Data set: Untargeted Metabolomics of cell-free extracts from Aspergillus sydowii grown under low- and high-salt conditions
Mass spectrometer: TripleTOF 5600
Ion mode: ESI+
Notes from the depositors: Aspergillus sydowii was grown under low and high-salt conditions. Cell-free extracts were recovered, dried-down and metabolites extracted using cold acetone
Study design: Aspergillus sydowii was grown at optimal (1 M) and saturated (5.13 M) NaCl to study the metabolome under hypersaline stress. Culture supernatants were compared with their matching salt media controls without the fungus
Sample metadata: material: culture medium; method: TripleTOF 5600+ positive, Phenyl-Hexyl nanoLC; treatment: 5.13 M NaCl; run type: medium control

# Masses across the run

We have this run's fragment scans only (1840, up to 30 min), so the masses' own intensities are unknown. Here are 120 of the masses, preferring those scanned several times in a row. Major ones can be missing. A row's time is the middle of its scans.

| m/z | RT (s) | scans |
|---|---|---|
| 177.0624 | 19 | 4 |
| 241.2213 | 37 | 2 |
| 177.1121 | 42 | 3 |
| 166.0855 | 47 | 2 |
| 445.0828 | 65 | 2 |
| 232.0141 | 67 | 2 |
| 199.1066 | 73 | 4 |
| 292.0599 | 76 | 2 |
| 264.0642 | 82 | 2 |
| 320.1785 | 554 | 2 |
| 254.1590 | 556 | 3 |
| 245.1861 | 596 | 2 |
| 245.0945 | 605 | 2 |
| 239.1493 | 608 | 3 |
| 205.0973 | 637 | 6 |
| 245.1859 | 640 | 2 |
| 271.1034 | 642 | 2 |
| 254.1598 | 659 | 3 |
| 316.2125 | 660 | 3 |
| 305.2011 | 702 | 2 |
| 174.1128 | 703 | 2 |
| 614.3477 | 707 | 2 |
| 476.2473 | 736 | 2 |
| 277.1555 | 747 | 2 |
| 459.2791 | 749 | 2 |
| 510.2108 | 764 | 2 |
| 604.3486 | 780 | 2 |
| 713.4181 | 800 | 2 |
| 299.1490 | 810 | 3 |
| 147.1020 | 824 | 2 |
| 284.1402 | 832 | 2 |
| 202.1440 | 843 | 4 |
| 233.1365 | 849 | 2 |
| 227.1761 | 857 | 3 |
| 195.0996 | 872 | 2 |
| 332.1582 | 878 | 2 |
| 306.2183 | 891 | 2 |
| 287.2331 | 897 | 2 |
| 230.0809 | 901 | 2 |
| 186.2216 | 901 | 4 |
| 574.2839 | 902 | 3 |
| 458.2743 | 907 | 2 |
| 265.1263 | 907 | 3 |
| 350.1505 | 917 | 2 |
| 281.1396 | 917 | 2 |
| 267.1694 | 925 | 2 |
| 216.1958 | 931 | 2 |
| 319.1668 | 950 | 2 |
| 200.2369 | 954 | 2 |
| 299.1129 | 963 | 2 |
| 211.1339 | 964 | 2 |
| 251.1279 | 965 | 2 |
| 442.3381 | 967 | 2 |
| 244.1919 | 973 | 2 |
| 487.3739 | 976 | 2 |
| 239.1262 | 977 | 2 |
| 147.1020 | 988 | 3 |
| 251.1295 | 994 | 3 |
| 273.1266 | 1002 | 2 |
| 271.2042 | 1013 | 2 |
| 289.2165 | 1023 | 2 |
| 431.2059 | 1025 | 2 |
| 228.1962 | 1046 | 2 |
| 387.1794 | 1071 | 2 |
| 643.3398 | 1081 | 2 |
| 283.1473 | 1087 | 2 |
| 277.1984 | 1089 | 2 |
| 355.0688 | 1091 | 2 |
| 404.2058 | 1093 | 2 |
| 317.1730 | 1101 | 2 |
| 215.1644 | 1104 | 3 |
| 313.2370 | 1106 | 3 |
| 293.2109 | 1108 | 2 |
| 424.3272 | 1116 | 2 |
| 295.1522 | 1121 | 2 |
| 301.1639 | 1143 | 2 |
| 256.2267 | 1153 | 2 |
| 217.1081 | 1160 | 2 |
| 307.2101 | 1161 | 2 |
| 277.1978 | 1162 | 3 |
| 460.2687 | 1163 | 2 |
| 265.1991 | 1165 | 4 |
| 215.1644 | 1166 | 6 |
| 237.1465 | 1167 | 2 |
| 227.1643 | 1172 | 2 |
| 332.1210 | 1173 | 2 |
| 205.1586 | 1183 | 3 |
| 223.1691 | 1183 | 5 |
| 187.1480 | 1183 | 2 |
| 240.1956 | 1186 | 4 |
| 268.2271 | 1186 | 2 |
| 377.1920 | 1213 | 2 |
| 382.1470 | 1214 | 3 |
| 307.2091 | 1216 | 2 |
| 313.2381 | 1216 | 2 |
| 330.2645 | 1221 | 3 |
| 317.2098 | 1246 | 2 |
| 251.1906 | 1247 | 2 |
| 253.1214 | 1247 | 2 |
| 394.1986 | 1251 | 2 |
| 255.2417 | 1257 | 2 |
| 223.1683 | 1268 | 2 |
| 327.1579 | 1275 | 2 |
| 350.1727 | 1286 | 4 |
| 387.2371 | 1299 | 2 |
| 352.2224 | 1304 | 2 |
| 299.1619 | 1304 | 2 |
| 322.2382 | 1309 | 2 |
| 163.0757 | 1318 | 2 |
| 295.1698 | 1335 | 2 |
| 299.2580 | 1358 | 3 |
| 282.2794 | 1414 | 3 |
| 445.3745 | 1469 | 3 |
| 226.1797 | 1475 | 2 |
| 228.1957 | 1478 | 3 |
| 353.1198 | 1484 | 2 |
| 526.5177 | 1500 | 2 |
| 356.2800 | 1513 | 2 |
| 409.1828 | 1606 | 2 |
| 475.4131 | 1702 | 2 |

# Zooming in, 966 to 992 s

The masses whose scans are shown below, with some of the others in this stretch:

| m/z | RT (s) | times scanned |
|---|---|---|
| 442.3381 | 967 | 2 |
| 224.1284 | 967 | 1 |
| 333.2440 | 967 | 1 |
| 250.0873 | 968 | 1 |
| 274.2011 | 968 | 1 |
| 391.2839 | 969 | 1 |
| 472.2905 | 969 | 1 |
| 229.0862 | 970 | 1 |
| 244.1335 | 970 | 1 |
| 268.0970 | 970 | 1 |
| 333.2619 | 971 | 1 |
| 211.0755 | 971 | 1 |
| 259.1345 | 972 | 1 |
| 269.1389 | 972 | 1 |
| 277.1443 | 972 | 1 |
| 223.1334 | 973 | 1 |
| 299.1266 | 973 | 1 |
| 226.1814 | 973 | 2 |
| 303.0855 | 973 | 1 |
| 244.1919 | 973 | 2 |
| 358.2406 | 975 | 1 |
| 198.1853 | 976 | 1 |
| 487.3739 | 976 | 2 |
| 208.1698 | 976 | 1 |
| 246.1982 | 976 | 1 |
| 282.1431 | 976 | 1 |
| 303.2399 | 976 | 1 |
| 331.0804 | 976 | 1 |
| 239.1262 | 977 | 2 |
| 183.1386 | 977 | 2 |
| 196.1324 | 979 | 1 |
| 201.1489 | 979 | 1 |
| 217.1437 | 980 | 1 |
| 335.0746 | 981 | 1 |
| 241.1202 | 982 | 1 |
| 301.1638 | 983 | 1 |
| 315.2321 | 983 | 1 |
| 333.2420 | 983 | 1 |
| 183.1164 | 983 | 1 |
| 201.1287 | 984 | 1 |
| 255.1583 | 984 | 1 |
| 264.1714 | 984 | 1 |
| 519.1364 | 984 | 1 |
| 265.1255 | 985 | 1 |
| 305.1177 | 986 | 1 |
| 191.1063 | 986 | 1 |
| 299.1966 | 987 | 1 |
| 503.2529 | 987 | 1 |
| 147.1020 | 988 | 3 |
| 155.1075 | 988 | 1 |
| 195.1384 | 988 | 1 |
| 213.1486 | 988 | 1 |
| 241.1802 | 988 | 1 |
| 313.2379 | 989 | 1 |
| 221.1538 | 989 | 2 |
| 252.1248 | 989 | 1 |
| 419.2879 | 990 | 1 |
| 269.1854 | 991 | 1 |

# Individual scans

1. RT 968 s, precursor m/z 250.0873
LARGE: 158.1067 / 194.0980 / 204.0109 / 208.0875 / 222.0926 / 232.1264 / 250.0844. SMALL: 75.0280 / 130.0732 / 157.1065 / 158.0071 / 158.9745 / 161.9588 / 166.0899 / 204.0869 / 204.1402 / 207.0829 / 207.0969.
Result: Best ion formula, uncertain: C16H12NO2+.
Possible structures for C16H11NO2 [M+H]+ (probability): 4-(Phenylamino)naphthalene-1,2-dione, O=C1C=C(Nc2ccccc2)c2ccccc2C1=O (15%) | other (85%)
Fragment ions: 250.0844 C16H12NO2+ (precursor) | 222.0926 C15H12NO+ loss of CO | 207.0829 C15H11O+ loss of HNCO | 194.0980 C14H12N+ loss of C2O2

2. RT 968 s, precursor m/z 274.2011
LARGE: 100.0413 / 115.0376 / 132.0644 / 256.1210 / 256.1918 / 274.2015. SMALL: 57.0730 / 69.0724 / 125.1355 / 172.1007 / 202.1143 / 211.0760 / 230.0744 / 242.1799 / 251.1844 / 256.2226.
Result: The ion is C14H28NO4+. A better scan would help confirm this.
Fragment ions: 274.2015 C14H28NO4+ (precursor) | 256.1918 C14H26NO3+ loss of H2O | 132.0644 C5H10NO3+

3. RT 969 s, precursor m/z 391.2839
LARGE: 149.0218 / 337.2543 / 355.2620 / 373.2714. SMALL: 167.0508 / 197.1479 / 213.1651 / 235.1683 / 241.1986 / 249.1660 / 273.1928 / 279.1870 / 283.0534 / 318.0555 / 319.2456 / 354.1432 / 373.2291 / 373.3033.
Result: The ion is C24H39O4+. Likely class: Steroids and steroid derivatives.
Possible structures (probability): cholic acid, CC(CCC(=O)O)C1CCC2C3C(O)CC4CC(O)CCC4(C)C3CC(O)C12C as [M+H-H2O]+ (29%) | 7alpha-hydroxy-3-oxo-5beta-cholan-24-oate, CC(CCC(=O)O)C1CCC2C3C(O)CC4CC(=O)CCC4(C)C3CCC12C as [M+H]+ (5%) | 3a,7k-chenodeoxy-cholic-acid, CC(CCC(=O)O)C1CCC2C3C(=O)CC4CC(O)CCC4(C)C3CCC12C as [M+H]+ (3%) | other (63%)
Fragment ions: 373.2714 C24H37O3+ loss of H2O | 355.2620 C24H35O2+ loss of 2 H2O | 337.2543 C24H33O+ loss of 3 H2O | 319.2456 C24H31+ | 213.1651 C16H21+

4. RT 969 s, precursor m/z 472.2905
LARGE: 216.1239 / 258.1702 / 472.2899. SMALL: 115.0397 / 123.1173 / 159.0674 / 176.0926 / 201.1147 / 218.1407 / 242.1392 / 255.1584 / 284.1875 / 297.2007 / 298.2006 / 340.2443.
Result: Ranked ion formulas (unconfirmed): C24H42NO8+, score 0.56. If C24H42NO8+: fragment formulas: 284.1875 C15H26NO4+, 258.1702 C13H24NO4+, 242.1392 C12H20NO4+, 218.1407 C10H20NO4+, 216.1239 C10H18NO4+, 123.1173 C9H15+.

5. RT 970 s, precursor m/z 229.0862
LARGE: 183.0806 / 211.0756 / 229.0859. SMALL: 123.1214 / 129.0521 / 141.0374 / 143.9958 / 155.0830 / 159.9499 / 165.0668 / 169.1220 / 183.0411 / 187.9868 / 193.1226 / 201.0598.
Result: Best ion formula, uncertain: C14H13O3+. A better scan would help confirm this.
Fragment ions: 229.0859 C14H13O3+ (precursor) | 211.0756 C14H11O2+ loss of H2O | 183.0806 C13H11O+ loss of CH2O2

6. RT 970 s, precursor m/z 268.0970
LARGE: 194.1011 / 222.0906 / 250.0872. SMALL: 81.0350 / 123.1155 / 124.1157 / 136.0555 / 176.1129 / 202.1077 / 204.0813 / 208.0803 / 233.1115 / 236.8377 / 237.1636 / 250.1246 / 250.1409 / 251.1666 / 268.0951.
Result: Mass differences fit H2O to 250.0872, CH2O2 to 222.0906.

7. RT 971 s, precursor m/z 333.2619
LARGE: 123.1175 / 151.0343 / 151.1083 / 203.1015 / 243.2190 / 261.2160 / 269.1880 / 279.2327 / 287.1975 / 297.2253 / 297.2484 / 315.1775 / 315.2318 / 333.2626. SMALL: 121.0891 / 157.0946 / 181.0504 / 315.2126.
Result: Best ion formula, uncertain: C18H37O5+. A better scan would help confirm this.

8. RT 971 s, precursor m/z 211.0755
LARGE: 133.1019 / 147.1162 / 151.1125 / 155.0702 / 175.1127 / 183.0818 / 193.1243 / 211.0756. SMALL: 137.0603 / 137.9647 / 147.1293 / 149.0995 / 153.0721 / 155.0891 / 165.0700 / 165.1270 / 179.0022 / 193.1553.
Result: Best ion formula, uncertain: C14H11O2+. This ion alone may not settle the call.

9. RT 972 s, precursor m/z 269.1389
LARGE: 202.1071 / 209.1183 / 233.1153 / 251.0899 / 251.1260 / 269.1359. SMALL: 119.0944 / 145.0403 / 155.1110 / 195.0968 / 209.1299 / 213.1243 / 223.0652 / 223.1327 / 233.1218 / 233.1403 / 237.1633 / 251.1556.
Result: Likely formula C14H20O5 ([M+H]+, ion C14H21O5+). A better scan would help confirm this.
Fragment ions: 269.1359 C14H21O5+ (precursor) | 251.1260 C14H19O4+ loss of H2O | 223.1327 C13H19O3+ loss of CH2O2 | 209.1183 C12H17O3+ loss of C2H4O2

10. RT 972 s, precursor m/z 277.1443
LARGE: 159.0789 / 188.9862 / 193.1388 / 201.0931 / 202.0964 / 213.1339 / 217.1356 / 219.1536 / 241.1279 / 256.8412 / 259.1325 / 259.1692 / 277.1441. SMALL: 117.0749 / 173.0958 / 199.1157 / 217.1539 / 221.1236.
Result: Best ion formula, uncertain: C16H21O4+.

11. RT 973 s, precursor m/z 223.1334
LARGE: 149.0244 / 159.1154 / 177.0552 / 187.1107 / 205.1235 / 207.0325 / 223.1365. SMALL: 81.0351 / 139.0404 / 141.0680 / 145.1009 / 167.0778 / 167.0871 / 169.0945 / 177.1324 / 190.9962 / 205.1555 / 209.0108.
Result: Mass differences fit H2O to 205.1235. Fragments with one fitting formula: 81.0351 C5H5O+.

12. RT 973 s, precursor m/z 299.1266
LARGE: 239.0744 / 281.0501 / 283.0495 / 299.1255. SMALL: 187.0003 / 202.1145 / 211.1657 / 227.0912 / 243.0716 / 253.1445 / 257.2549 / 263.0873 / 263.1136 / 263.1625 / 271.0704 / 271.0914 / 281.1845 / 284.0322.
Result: Best ion formula, uncertain: C16H20NaO4+. This ion alone may not settle the call.

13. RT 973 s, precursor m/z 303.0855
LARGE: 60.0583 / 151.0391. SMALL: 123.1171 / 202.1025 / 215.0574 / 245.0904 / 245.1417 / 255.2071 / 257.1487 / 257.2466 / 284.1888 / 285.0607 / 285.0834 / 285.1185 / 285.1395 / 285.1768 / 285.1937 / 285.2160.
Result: Ranked ion formulas (unconfirmed): C16H15O6+, score 0.70. The first would be C16H14O6 as [M+H]+. If C16H15O6+: fragments: 215.0574 C9H11O6+, 151.0391 C8H7O3+.

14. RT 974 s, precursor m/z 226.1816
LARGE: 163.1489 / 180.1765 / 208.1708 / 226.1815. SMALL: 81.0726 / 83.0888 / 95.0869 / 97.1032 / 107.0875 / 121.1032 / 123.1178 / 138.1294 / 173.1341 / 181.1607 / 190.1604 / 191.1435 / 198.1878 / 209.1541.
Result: The ion is C13H24NO2+.
Fragment ions: 226.1815 C13H24NO2+ (precursor) | 209.1541 C13H21O2+ loss of NH3 | 208.1708 C13H22NO+ loss of H2O | 181.1607 C12H21O+ loss of CH3NO | 180.1765 C12H22N+ loss of CH2O2 | 173.1341 C13H17+ loss of 2 H2O + NH3 | 163.1489 C12H19+ loss of CH5NO2

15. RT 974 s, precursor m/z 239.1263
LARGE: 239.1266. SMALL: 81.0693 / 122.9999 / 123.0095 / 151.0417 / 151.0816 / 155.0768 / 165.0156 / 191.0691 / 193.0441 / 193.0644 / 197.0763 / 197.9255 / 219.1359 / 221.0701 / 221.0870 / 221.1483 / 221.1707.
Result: Best ion formula, uncertain: C11H20NaO4+. This ion alone may not settle the call.

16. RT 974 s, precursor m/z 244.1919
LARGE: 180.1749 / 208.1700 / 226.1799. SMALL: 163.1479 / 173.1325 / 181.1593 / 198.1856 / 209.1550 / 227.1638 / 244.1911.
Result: The ion is C13H26NO3+.
Fragment ions: 244.1911 C13H26NO3+ (precursor) | 226.1799 C13H24NO2+ loss of H2O | 208.1700 C13H22NO+ loss of 2 H2O | 198.1856 C12H24NO+ loss of CH2O2 | 180.1749 C12H22N+ loss of CH2O2 + H2O | 163.1479 C12H19+

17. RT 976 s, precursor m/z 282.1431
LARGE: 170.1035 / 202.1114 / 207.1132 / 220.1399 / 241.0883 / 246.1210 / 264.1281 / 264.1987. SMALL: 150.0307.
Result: Mass differences fit 2 H2O to 246.1210, C2H5NO2 to 207.1132.

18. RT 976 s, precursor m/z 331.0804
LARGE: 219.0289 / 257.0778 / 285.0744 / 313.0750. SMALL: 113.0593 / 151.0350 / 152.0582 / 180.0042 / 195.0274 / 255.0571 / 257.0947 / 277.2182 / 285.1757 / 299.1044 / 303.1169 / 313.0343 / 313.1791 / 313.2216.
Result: Best ion formula, uncertain: C17H15O7+. A better scan would help confirm this.
Fragment ions: 285.0744 C16H13O5+ loss of CH2O2 | 219.0289 C11H7O5+ | 195.0274 C9H7O5+ | 113.0593 C6H9O2+

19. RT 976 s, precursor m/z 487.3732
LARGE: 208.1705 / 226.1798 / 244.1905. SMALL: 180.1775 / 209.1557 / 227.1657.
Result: The ion is C26H51N2O6+.
Fragment ions: 244.1905 C13H26NO3+ | 226.1798 C13H24NO2+ | 208.1705 C13H22NO+

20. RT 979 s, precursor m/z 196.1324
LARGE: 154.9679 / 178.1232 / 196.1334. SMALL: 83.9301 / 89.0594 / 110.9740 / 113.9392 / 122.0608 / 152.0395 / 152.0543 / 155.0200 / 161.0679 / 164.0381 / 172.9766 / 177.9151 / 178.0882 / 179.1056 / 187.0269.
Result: Best ion formula, uncertain: C11H18NO2+.

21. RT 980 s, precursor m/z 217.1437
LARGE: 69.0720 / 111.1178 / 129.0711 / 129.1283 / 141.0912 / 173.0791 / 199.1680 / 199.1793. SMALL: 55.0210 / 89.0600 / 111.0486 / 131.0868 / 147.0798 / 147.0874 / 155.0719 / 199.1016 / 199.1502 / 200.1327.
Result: Ranked ion formulas (unconfirmed): C11H21O4+, score 0.67. The first would be C11H20O4 as [M+H]+. If C11H21O4+: assigned product ions: 155.0719 C8H11O3+, 147.0798 C10H11O+, 141.0912 C8H13O2+, 131.0868 C10H11+, 129.1283 C8H17O+, 129.0711 C10H9+, 111.1178 C8H15+, 89.0600 C4H9O2+.

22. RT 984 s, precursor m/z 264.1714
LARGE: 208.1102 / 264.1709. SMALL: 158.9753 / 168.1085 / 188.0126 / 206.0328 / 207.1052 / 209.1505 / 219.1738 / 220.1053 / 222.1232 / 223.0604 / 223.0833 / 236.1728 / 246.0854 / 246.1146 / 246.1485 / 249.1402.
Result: Mass differences fit C3H6 to 222.1232, C4H8 to 208.1102.

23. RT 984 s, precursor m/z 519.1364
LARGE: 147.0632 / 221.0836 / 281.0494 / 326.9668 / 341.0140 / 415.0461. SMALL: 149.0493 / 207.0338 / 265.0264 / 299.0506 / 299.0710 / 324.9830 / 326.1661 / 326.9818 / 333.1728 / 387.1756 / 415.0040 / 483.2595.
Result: Reads as siloxane background ion.

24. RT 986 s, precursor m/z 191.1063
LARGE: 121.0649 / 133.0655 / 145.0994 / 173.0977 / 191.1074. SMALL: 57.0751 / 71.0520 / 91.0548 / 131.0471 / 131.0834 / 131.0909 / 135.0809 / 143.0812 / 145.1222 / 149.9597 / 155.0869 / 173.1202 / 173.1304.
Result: Ranked ion formulas (unconfirmed): C12H15O2+, score 0.95. The first would be C12H14O2 as [M+H]+. If C12H15O2+: fragments: 173.0977 C12H13O+, 135.0809 C9H11O+, 133.0655 C9H9O+, 121.0649 C8H9O+.

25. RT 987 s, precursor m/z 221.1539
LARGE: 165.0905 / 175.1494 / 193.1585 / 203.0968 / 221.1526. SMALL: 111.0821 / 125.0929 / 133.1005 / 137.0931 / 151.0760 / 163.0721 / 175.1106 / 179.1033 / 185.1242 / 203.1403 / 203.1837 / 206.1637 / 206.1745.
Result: Best ion formula, uncertain: C14H21O2+. A better scan would help confirm this.
Fragment ions: 221.1526 C14H21O2+ (precursor) | 193.1585 C13H21O+ loss of CO | 175.1494 C13H19+ loss of CH2O2 | 175.1106 C12H15O+ loss of C2H6O | 165.0905 C10H13O2+ loss of C4H8 | 151.0760 C9H11O2+ loss of C5H10 | 133.1005 C10H13+ loss of C4H8O2 | 111.0821 C7H11O+

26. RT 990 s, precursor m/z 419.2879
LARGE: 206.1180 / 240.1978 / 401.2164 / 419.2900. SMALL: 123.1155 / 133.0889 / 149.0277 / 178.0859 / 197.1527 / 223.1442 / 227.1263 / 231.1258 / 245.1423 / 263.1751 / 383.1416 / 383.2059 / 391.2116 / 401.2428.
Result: Best ion formula, uncertain: C24H39N2O4+. A better scan would help confirm this.
Possible structures for C24H38N2O4 [M+H]+ (probability): Valbenazine, COc1cc2c(cc1OC)C1CC(OC(=O)C(N)C(C)C)C(CC(C)C)CN1CC2 (12%) | other (88%)
Fragment ions: 419.2900 C24H39N2O4+ (precursor) | 263.1751 C15H23N2O2+ | 240.1978 C14H26NO2+ | 227.1263 C12H19O4+ | 223.1442 C12H19N2O2+ | 206.1180 C12H16NO2+ | 197.1527 C12H21O2+ | 178.0859 C10H12NO2+

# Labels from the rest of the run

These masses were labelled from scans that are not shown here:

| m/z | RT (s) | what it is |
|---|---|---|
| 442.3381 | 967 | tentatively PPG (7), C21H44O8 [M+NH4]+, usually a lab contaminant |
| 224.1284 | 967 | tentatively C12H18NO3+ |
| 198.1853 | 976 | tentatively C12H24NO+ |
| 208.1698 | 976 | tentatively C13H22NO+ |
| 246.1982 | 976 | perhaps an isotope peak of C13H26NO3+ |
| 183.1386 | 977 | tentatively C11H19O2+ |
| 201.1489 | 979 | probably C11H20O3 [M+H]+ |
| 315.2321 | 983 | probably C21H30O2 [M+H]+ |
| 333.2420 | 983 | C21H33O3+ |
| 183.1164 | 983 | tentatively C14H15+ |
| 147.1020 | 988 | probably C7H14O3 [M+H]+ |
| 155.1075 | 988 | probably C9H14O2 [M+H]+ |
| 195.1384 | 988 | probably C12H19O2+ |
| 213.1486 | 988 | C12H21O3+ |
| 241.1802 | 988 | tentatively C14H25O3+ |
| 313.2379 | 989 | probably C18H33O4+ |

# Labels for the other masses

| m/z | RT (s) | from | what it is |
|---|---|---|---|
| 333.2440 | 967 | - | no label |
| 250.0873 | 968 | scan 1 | tentatively C16H12NO2+ |
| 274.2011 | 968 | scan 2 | probably C14H28NO4+ |
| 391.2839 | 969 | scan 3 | C24H39O4+ |
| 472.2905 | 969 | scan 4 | no label |
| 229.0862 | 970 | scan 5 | tentatively C14H13O3+ |
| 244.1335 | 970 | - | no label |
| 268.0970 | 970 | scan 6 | no label |
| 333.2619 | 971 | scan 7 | tentatively C18H37O5+ |
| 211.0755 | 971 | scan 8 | tentatively C14H11O2+ |
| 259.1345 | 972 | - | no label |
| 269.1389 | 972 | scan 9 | probably C14H20O5 [M+H]+ |
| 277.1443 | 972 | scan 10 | tentatively C16H21O4+ |
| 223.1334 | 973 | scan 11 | no label |
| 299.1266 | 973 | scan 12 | tentatively C16H20NaO4+ |
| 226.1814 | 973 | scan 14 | C13H24NO2+ |
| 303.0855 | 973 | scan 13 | no label |
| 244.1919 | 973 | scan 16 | C13H26NO3+ |
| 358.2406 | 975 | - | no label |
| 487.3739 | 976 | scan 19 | C26H51N2O6+ |
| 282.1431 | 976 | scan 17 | no label |
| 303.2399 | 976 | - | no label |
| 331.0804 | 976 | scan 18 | tentatively C17H15O7+ |
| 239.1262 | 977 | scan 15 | tentatively C11H20NaO4+ |
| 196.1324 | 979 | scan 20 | tentatively C11H18NO2+ |
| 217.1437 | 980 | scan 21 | no label |
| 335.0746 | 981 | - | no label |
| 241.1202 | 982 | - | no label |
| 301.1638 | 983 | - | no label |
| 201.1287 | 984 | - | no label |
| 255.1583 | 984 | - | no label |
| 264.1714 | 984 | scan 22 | no label |
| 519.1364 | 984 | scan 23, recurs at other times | probably a siloxane background ion (perhaps background, or a peak's tail) |
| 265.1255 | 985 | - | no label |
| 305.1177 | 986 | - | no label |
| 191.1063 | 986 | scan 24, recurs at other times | no label (perhaps background, or a peak's tail) |
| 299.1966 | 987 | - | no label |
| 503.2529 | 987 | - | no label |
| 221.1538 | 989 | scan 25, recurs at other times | tentatively C14H21O2+ (perhaps background, or a peak's tail) |
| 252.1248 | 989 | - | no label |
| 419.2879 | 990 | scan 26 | tentatively C24H39N2O4+ |
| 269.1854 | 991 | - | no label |